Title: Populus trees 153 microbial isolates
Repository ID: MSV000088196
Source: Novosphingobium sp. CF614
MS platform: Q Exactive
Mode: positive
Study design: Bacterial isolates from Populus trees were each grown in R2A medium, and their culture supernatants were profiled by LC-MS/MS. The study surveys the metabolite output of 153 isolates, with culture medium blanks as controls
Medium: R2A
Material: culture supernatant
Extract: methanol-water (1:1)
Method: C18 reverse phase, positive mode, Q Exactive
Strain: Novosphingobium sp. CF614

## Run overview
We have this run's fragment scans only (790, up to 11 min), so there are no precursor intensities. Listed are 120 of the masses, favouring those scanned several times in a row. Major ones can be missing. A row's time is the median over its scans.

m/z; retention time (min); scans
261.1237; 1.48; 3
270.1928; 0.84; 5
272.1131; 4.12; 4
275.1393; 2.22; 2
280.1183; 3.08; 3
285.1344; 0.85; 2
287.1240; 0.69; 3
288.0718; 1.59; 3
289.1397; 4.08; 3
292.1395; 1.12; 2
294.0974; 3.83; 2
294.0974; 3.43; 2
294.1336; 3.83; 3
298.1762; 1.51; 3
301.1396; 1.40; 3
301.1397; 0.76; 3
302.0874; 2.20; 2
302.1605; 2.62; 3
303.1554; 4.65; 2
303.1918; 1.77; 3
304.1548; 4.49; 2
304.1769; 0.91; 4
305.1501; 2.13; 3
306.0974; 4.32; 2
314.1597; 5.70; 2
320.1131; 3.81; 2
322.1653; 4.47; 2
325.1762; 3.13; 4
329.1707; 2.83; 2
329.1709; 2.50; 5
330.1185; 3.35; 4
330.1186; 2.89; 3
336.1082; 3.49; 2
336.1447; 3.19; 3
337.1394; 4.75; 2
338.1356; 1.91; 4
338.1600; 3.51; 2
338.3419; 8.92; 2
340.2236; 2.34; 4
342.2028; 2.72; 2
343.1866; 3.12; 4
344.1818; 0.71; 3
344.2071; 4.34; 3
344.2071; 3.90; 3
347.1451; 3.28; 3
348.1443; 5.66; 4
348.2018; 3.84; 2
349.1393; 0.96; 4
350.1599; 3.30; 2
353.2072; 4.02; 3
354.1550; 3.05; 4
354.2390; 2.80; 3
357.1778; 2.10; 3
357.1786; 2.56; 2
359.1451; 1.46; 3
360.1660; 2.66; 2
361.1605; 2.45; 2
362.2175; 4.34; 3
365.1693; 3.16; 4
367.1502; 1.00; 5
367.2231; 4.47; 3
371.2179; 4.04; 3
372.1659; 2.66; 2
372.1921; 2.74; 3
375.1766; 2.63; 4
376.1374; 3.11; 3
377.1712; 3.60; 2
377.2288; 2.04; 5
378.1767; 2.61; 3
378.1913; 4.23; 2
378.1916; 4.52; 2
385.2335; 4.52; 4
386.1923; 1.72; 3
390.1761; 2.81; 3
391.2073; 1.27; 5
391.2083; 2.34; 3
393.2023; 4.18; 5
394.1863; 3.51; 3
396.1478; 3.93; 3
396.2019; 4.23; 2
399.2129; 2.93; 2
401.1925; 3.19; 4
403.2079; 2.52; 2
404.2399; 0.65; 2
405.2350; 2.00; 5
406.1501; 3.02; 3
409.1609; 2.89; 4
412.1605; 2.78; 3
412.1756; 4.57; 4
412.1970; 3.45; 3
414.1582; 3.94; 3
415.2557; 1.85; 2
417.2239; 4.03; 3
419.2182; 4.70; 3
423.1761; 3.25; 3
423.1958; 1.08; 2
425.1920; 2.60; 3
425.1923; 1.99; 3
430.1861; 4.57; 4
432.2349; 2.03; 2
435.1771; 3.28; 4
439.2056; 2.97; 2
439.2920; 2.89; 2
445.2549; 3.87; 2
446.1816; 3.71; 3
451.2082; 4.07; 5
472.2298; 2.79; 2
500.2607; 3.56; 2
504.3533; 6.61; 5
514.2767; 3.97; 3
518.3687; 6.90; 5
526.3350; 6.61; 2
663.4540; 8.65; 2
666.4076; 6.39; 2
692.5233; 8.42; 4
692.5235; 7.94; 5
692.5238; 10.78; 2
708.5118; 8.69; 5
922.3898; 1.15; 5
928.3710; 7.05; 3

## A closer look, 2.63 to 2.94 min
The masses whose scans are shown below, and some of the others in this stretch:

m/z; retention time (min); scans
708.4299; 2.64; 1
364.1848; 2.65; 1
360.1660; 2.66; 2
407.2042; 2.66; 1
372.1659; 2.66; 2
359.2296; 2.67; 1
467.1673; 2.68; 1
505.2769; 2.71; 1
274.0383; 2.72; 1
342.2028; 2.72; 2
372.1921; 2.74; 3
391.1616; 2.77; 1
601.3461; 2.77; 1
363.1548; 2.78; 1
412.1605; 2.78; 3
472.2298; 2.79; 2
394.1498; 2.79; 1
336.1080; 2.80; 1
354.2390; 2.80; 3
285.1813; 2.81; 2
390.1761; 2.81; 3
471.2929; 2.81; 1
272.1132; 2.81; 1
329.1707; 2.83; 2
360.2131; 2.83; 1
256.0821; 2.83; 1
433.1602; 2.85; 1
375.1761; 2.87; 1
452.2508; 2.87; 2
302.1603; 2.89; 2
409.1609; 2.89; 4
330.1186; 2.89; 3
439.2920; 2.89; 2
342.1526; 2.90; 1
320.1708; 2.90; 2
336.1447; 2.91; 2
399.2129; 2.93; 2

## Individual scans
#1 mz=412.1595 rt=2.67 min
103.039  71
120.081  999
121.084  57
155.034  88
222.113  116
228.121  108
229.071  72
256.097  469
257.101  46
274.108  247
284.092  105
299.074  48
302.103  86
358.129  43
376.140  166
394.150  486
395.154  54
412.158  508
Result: Ion C19H26NO9+, likely [M+H]+ of C19H25NO9; structure open. Estimated probability 0.91.
Fragment ions: 412.158: C19H26NO9+ (precursor) | 394.150: C19H24NO8+ (loss of H2O) | 376.140: C19H22NO7+ (loss of 2 H2O) | 358.129: C19H20NO6+ (loss of 3 H2O) | 302.103: C16H16NO5+ | 284.092: C16H14NO4+ | 274.108: C15H16NO4+ | 229.071: C10H13O6+ | 222.113: C12H16NO3+ | 155.034: C7H7O4+ | 120.081: C8H10N+ | 103.039: C4H7O3+

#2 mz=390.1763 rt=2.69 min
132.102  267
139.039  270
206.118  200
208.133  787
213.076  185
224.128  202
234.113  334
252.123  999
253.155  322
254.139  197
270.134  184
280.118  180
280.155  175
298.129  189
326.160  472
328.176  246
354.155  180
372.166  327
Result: The ion is C17H28NO9+. Estimated probability 0.99. Likely class: Carboxylic acids and derivatives.
Fragment ions: 372.166: C17H26NO8+ (loss of H2O) | 354.155: C17H24NO7+ (loss of 2 H2O) | 328.176: C16H26NO6+ (loss of CH2O3) | 326.160: C16H24NO6+ (loss of CH2O2 + H2O) | 298.129: C14H20NO6+ (loss of C3H8O3) | 280.155: C15H22NO4+ | 280.118: C14H18NO5+ | 270.134: C13H20NO5+ | 254.139: C13H20NO4+ | 252.123: C13H18NO4+ | 224.128: C12H18NO3+ | 213.076: C10H13O5+ | 208.133: C12H18NO2+ | 206.118: C12H16NO2+ | 139.039: C7H7O3+ | 132.102: C6H14NO2+

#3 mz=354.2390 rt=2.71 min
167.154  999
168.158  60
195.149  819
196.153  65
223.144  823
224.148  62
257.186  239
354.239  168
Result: Ion C18H32N3O4+, likely [M+H]+ of C18H31N3O4; structure open. Estimated probability 0.92. Likely class: Carboxylic acids and derivatives.
Fragment ions: 354.239: C18H32N3O4+ (precursor) | 257.186: C13H25N2O3+ (loss of C5H7NO) | 223.144: C12H19N2O2+ | 195.149: C11H19N2O+ | 167.154: C10H19N2+

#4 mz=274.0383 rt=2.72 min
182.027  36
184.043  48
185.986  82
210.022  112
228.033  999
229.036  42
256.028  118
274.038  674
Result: Ion C10H12NO6S+, likely [M+H]+ of C10H11NO6S; structure open. Estimated probability 0.93.
Fragment ions: 274.038: C10H12NO6S+ (precursor) | 256.028: C10H10NO5S+ (loss of H2O) | 228.033: C9H10NO4S+ (loss of CH2O2) | 210.022: C9H8NO3S+ (loss of CH2O2 + H2O) | 185.986: C6H4NO4S+ (loss of C4H8O2) | 184.043: C8H10NO2S+ (loss of C2H2O4)

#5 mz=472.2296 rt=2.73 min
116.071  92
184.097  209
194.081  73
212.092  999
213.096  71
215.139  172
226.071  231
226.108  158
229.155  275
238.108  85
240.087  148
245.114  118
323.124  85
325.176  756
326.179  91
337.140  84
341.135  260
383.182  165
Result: Ion C21H34N3O9+, likely [M+H]+ of C21H33N3O9; structure open. Estimated probability 0.94.
Fragment ions: 383.182: C18H27N2O7+ (loss of C3H7NO2) | 341.135: C15H21N2O7+ | 337.140: C16H21N2O6+ | 325.176: C16H25N2O5+ | 323.124: C15H19N2O6+ | 245.114: C10H17N2O5+ | 240.087: C11H14NO5+ | 238.108: C12H16NO4+ | 229.155: C11H21N2O3+ | 226.108: C11H16NO4+ | 226.071: C10H12NO5+ | 215.139: C10H19N2O3+ | 212.092: C10H14NO4+ | 194.081: C10H12NO3+ | 184.097: C9H14NO3+ | 116.071: C5H10NO2+

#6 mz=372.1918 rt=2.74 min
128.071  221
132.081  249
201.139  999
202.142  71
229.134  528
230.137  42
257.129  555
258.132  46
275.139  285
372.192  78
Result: Ion C20H26N3O4+, likely [M+H]+ of C20H25N3O4; structure open. Estimated probability 0.98. Likely class: Carboxylic acids and derivatives.
Fragment ions: 372.192: C20H26N3O4+ (precursor) | 275.139: C15H19N2O3+ (loss of C5H7NO) | 257.129: C15H17N2O2+ | 229.134: C14H17N2O+ | 201.139: C13H17N2+ | 132.081: C9H10N+ | 128.071: C6H10NO2+

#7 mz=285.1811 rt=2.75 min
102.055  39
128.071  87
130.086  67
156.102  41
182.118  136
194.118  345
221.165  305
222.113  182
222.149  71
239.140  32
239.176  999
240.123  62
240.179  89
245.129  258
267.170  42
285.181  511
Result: The ion is C14H25N2O4+. Estimated probability 0.99. Likely class: Carboxylic acids and derivatives.
Fragment ions: 285.181: C14H25N2O4+ (precursor) | 267.170: C14H23N2O3+ (loss of H2O) | 240.123: C12H18NO4+ (loss of C2H7N) | 239.176: C13H23N2O2+ (loss of CH2O2) | 222.149: C13H20NO2+ (loss of CH5NO2) | 222.113: C12H16NO3+ | 221.165: C13H21N2O+ (loss of CH2O2 + H2O) | 194.118: C11H16NO2+ (loss of C3H9NO2) | 182.118: C10H16NO2+ | 156.102: C8H14NO2+ | 130.086: C6H12NO2+ | 128.071: C6H10NO2+

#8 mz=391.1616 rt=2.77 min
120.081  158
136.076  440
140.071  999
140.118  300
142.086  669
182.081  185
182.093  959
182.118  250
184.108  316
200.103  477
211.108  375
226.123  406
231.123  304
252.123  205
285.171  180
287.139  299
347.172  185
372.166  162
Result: Ion C18H23N4O6+, likely [M+H]+ of C18H22N4O6; structure open. Estimated probability 0.86.
Fragment ions: 347.172: C17H23N4O4+ (loss of CO2) | 287.139: C16H19N2O3+ | 285.171: C16H21N4O+ | 252.123: C13H18NO4+ | 231.123: C11H19O5+ | 226.123: C15H16NO+ | 211.108: C10H15N2O3+ | 200.103: C8H14N3O3+ | 184.108: C8H14N3O2+ | 182.118: C10H16NO2+ | 182.093: C8H12N3O2+ | 182.081: C9H12NO3+ | 142.086: C7H12NO2+ | 140.118: C7H14N3+ | 140.071: C7H10NO2+ | 136.076: C8H10NO+ | 120.081: C8H10N+

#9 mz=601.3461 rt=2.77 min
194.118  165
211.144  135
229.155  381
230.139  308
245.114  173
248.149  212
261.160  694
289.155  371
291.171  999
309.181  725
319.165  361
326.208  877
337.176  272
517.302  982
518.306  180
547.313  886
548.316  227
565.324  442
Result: Ion C28H49N4O10+, likely [M+H]+ of C28H48N4O10; structure open. Estimated probability 0.72.
Fragment ions: 565.324: C28H45N4O8+ (loss of 2 H2O) | 547.313: C28H43N4O7+ (loss of 3 H2O) | 337.176: C17H25N2O5+ | 326.208: C16H28N3O4+ | 319.165: C17H23N2O4+ | 309.181: C16H25N2O4+ | 291.171: C16H23N2O3+ | 289.155: C16H21N2O3+ | 261.160: C15H21N2O2+ | 248.149: C11H22NO5+ | 245.114: C10H17N2O5+ | 230.139: C11H20NO4+ | 229.155: C11H21N2O3+ | 211.144: C11H19N2O2+ | 194.118: C11H16NO2+

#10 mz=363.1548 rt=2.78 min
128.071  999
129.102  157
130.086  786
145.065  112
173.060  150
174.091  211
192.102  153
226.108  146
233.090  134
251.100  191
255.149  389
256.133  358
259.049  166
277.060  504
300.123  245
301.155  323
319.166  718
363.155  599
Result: Ion C18H23N2O6+, likely [M+H]+ of C18H22N2O6; structure open. Estimated probability 0.83.
Fragment ions: 363.155: C18H23N2O6+ (precursor) | 319.166: C17H23N2O4+ (loss of CO2) | 301.155: C17H21N2O3+ (loss of CH2O3) | 300.123: C17H18NO4+ (loss of CH5NO2) | 256.133: C16H18NO2+ | 255.149: C16H19N2O+ | 226.108: C11H16NO4+ | 192.102: C11H14NO2+ | 174.091: C11H12NO+ | 173.060: C11H9O2+ | 145.065: C10H9O+ | 130.086: C6H12NO2+ | 129.102: C6H13N2O+ | 128.071: C6H10NO2+

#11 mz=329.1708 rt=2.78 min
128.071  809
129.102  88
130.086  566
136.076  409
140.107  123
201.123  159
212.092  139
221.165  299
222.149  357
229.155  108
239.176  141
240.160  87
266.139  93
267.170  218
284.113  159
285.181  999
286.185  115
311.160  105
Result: Ion C15H25N2O6+, likely [M+H]+ of C15H24N2O6; structure open. Estimated probability 0.90.
Fragment ions: 311.160: C15H23N2O5+ (loss of H2O) | 285.181: C14H25N2O4+ (loss of CO2) | 284.113: C13H18NO6+ (loss of C2H7N) | 267.170: C14H23N2O3+ (loss of CH2O3) | 266.139: C14H20NO4+ (loss of CH5NO2) | 240.160: C13H22NO3+ (loss of C2H3NO3) | 239.176: C13H23N2O2+ (loss of C2H2O4) | 229.155: C11H21N2O3+ | 222.149: C13H20NO2+ | 221.165: C13H21N2O+ | 212.092: C10H14NO4+ | 201.123: C9H17N2O3+ | 140.107: C8H14NO+ | 136.076: C8H10NO+ | 130.086: C6H12NO2+ | 129.102: C6H13N2O+ | 128.071: C6H10NO2+

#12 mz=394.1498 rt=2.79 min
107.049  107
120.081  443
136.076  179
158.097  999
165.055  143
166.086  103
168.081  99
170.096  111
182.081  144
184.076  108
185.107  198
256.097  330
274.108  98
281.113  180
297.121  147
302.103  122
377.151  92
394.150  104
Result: Ion C19H24NO8+, likely [M+H]+ of C19H23NO8; structure open. Estimated probability 0.88.
Fragment ions: 394.150: C19H24NO8+ (precursor) | 302.103: C16H16NO5+ (loss of C3H8O3) | 297.121: C14H19NO6+• | 274.108: C15H16NO4+ | 256.097: C15H14NO3+ | 184.076: C12H10NO+ | 182.081: C9H12NO3+ | 170.096: C12H12N+ | 168.081: C12H10N+ | 166.086: C9H12NO2+ | 165.055: C9H9O3+ | 158.097: C11H12N+ | 136.076: C8H10NO+ | 120.081: C8H10N+ | 107.049: C7H7O+

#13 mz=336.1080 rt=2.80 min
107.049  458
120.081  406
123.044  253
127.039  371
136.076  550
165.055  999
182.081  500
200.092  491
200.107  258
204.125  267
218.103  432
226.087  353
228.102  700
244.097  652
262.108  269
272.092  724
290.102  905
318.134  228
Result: Ion C16H18NO7+, likely [M+H]+ of C16H17NO7; structure open. Estimated probability 0.93.
Fragment ions: 290.102: C15H16NO5+ (loss of CH2O2) | 272.092: C15H14NO4+ (loss of CH2O2 + H2O) | 262.108: C14H16NO4+ (loss of C2H2O3) | 244.097: C14H14NO3+ (loss of C2H4O4) | 228.102: C14H14NO2+ | 226.087: C14H12NO2+ | 200.107: C13H14NO+ | 200.092: C9H14NO4+ | 182.081: C9H12NO3+ | 165.055: C9H9O3+ | 136.076: C8H10NO+ | 127.039: C6H7O3+ | 123.044: C7H7O2+ | 120.081: C8H10N+ | 107.049: C7H7O+

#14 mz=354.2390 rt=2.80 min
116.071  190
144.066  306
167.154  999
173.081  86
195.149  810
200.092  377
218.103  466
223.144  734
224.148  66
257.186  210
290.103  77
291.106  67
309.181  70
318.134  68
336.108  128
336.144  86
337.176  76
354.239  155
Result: Ion C18H32N3O4+, likely [M+H]+ of C18H31N3O4; structure open. Estimated probability 0.72.
Fragment ions: 354.239: C18H32N3O4+ (precursor) | 309.181: C16H25N2O4+ (loss of C2H7N) | 257.186: C13H25N2O3+ (loss of C5H7NO) | 223.144: C12H19N2O2+ | 200.092: C9H14NO4+ | 195.149: C11H19N2O+ | 173.081: C8H13O4+ | 167.154: C10H19N2+ | 144.066: C6H10NO3+ | 116.071: C5H10NO2+

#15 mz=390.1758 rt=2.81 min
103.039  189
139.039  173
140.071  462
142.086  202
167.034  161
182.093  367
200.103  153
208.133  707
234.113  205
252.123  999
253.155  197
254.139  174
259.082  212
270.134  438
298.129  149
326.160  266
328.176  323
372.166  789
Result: Ion C17H28NO9+, likely [M+H]+ of C17H27NO9; structure open. Estimated probability 0.95.
Fragment ions: 372.166: C17H26NO8+ (loss of H2O) | 328.176: C16H26NO6+ (loss of CH2O3) | 326.160: C16H24NO6+ (loss of CH2O2 + H2O) | 298.129: C14H20NO6+ (loss of C3H8O3) | 270.134: C13H20NO5+ | 259.082: C11H15O7+ | 254.139: C13H20NO4+ | 252.123: C13H18NO4+ | 208.133: C12H18NO2+ | 167.034: C8H7O4+ | 142.086: C7H12NO2+ | 140.071: C7H10NO2+ | 139.039: C7H7O3+ | 103.039: C4H7O3+

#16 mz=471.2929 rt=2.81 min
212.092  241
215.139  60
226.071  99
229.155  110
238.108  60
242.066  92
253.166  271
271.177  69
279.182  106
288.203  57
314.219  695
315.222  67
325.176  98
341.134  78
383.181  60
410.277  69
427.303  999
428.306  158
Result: Mass differences fit CO2 to 427.303.

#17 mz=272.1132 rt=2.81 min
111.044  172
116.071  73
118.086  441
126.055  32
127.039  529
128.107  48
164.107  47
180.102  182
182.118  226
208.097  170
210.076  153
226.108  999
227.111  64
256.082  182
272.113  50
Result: Ion C12H18NO6+, likely [M+H]+ of C12H17NO6; structure open. Estimated probability 0.94.
Fragment ions: 272.113: C12H18NO6+ (precursor) | 256.082: C11H14NO6+ (loss of CH4) | 226.108: C11H16NO4+ (loss of CH2O2) | 210.076: C10H12NO4+ (loss of C2H6O2) | 208.097: C11H14NO3+ (loss of CH2O2 + H2O) | 182.118: C10H16NO2+ (loss of C2H2O4) | 180.102: C10H14NO2+ (loss of C2H4O4) | 164.107: C10H14NO+ | 128.107: C7H14NO+ | 127.039: C6H7O3+ | 118.086: C5H12NO2+ | 116.071: C5H10NO2+ | 111.044: C6H7O2+

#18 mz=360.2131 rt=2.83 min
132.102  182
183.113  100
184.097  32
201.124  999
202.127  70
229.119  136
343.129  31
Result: The ion is C16H30N3O6+. Possibly formed in the source. Estimated probability 0.99.
Fragment ions: 229.119: C10H17N2O4+ | 201.124: C9H17N2O3+ | 183.113: C9H15N2O2+ | 132.102: C6H14NO2+

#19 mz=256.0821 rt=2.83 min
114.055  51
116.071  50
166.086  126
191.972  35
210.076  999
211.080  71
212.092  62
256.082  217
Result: The ion is C11H14NO6+. Estimated probability 1.00.
Fragment ions: 256.082: C11H14NO6+ (precursor) | 212.092: C10H14NO4+ (loss of CO2) | 210.076: C10H12NO4+ (loss of CH2O2) | 166.086: C9H12NO2+ (loss of C2H2O4) | 116.071: C5H10NO2+ | 114.055: C5H8NO2+

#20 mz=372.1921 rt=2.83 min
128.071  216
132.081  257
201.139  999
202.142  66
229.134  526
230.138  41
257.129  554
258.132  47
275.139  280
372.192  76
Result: Ion C20H26N3O4+, likely [M+H]+ of C20H25N3O4; structure open. Estimated probability 0.98. Likely class: Carboxylic acids and derivatives.
Fragment ions: 372.192: C20H26N3O4+ (precursor) | 275.139: C15H19N2O3+ (loss of C5H7NO) | 257.129: C15H17N2O2+ | 229.134: C14H17N2O+ | 201.139: C13H17N2+ | 132.081: C9H10N+ | 128.071: C6H10NO2+

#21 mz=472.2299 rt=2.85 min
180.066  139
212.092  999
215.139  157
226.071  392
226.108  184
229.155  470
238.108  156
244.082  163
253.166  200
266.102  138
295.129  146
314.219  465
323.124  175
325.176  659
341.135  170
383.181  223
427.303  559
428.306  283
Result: Ion C21H34N3O9+, likely [M+H]+ of C21H33N3O9; structure open. Estimated probability 0.93.
Fragment ions: 383.181: C18H27N2O7+ (loss of C3H7NO2) | 341.135: C15H21N2O7+ | 325.176: C16H25N2O5+ | 323.124: C15H19N2O6+ | 295.129: C14H19N2O5+ | 266.102: C13H16NO5+ | 244.082: C10H14NO6+ | 238.108: C12H16NO4+ | 229.155: C11H21N2O3+ | 226.108: C11H16NO4+ | 226.071: C10H12NO5+ | 215.139: C10H19N2O3+ | 212.092: C10H14NO4+ | 180.066: C9H10NO3+

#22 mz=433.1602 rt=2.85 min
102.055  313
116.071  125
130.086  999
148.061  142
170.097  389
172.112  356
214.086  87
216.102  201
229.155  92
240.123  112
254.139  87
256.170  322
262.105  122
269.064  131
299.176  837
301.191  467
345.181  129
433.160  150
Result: Tentative formulas, best first: C21H25N2O8+, score 0.84. Top candidate: [M+H]+ of C21H24N2O8. If C21H25N2O8+: assigned product ions: 345.181 C19H25N2O4+, 301.191 C18H25N2O2+, 299.176 C18H23N2O2+, 256.170 C17H22NO+, 254.139 C13H20NO4+, 240.123 C12H18NO4+, 216.102 C13H14NO2+, 214.086 C13H12NO2+, 172.112 C12H14N+, 170.097 C12H12N+, 148.061 C5H10NO4+, 130.086 C6H12NO2+, 116.071 C5H10NO2+, 102.055 C4H8NO2+.

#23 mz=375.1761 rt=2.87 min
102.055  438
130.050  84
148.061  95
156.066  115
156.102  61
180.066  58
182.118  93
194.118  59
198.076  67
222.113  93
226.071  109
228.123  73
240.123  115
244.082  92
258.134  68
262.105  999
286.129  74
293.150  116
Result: Ion formula probably C16H27N2O8+. Estimated probability 0.78.
Fragment ions: 293.150: C15H21N2O4+ | 286.129: C13H20NO6+ (loss of C3H7NO2) | 258.134: C12H20NO5+ | 244.082: C10H14NO6+ | 240.123: C12H18NO4+ | 228.123: C11H18NO4+ | 226.071: C10H12NO5+ | 222.113: C12H16NO3+ | 198.076: C9H12NO4+ | 194.118: C11H16NO2+ | 182.118: C10H16NO2+ | 180.066: C9H10NO3+ | 156.102: C8H14NO2+ | 156.066: C7H10NO3+ | 148.061: C5H10NO4+ | 130.050: C5H8NO3+ | 102.055: C4H8NO2+

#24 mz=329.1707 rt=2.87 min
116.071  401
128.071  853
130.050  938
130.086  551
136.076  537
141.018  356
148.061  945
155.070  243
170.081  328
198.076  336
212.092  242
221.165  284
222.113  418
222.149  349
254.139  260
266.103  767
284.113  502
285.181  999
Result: Ion C15H25N2O6+, likely [M+H]+ of C15H24N2O6; structure open. Estimated probability 0.83.
Fragment ions: 285.181: C14H25N2O4+ (loss of CO2) | 284.113: C13H18NO6+ (loss of C2H7N) | 266.103: C13H16NO5+ | 254.139: C13H20NO4+ (loss of C2H5NO2) | 222.149: C13H20NO2+ | 222.113: C12H16NO3+ | 221.165: C13H21N2O+ | 212.092: C10H14NO4+ | 198.076: C9H12NO4+ | 170.081: C8H12NO3+ | 155.070: C8H11O3+ | 148.061: C5H10NO4+ | 141.018: C6H5O4+ | 136.076: C8H10NO+ | 130.086: C6H12NO2+ | 130.050: C5H8NO3+ | 128.071: C6H10NO2+ | 116.071: C5H10NO2+

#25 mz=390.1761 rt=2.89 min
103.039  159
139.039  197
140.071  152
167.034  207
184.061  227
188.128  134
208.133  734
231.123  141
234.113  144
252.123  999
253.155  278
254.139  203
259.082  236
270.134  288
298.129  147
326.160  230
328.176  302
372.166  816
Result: The ion is C17H28NO9+. Estimated probability 0.99.
Fragment ions: 372.166: C17H26NO8+ (loss of H2O) | 328.176: C16H26NO6+ (loss of CH2O3) | 326.160: C16H24NO6+ (loss of CH2O2 + H2O) | 298.129: C14H20NO6+ (loss of C3H8O3) | 270.134: C13H20NO5+ | 259.082: C11H15O7+ | 254.139: C13H20NO4+ | 252.123: C13H18NO4+ | 231.123: C11H19O5+ | 208.133: C12H18NO2+ | 188.128: C9H18NO3+ | 184.061: C8H10NO4+ | 167.034: C8H7O4+ | 140.071: C7H10NO2+ | 139.039: C7H7O3+ | 103.039: C4H7O3+

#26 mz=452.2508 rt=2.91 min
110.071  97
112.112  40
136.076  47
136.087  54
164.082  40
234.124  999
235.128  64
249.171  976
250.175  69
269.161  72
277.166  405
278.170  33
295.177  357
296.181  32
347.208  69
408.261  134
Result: Ion formula probably C21H34N5O6+. Estimated probability 0.60.
Fragment ions: 408.261: C20H34N5O4+ (loss of CO2) | 347.208: C18H27N4O3+ | 295.177: C14H23N4O3+ | 277.166: C14H21N4O2+ | 269.161: C12H21N4O3+ | 249.171: C13H21N4O+ | 234.124: C12H16N3O2+ | 136.087: C7H10N3+ | 136.076: C8H10NO+ | 110.071: C5H8N3+

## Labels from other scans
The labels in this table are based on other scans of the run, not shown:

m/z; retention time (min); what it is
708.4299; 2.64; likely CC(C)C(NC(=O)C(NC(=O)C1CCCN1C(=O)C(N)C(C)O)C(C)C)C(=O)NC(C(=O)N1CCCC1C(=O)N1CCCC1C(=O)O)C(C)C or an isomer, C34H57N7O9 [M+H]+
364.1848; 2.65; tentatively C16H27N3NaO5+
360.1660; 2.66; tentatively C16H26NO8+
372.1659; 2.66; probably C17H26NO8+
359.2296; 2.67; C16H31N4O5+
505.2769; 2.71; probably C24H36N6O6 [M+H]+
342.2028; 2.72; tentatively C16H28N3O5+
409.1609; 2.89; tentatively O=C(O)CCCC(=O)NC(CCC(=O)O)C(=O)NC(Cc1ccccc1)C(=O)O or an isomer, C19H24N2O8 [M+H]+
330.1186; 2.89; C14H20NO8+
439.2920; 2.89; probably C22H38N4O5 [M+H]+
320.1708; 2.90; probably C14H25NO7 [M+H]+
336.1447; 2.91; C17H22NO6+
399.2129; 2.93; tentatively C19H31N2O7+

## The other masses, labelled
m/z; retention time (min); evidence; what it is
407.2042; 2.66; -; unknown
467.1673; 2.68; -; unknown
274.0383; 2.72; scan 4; probably C10H11NO6S [M+H]+
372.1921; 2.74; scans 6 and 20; probably C20H25N3O4 [M+H]+
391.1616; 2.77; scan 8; probably C18H22N4O6 [M+H]+
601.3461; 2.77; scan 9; probably C28H48N4O10 [M+H]+
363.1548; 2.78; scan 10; probably C18H22N2O6 [M+H]+
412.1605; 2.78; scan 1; probably C19H25NO9 [M+H]+
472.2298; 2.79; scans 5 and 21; probably C21H33N3O9 [M+H]+
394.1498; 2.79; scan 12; probably C19H23NO8 [M+H]+
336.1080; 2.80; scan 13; probably C16H17NO7 [M+H]+
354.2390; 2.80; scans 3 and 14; probably C18H31N3O4 [M+H]+
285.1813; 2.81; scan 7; C14H25N2O4+
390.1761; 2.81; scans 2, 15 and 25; probably C17H27NO9 [M+H]+
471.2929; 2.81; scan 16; unknown
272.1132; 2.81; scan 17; probably C12H17NO6 [M+H]+
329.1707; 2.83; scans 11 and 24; probably C15H24N2O6 [M+H]+
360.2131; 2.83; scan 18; C16H30N3O6+
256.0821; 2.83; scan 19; C11H14NO6+
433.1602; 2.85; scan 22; unknown
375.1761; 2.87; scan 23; tentatively C16H27N2O8+
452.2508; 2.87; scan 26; tentatively C21H34N5O6+
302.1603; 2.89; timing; probably [M+H-H2O]+ of the molecule that gives 320.1708 (C14H25NO7)
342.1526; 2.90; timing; probably [M+Na]+ of the molecule that gives 320.1708 (C14H25NO7)

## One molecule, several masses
- At 2.90 min, 3 masses probably come from one molecule, C14H25NO7: 320.1708 [M+H]+, 342.1526 [M+Na]+ and 302.1603 [M+H-H2O]+.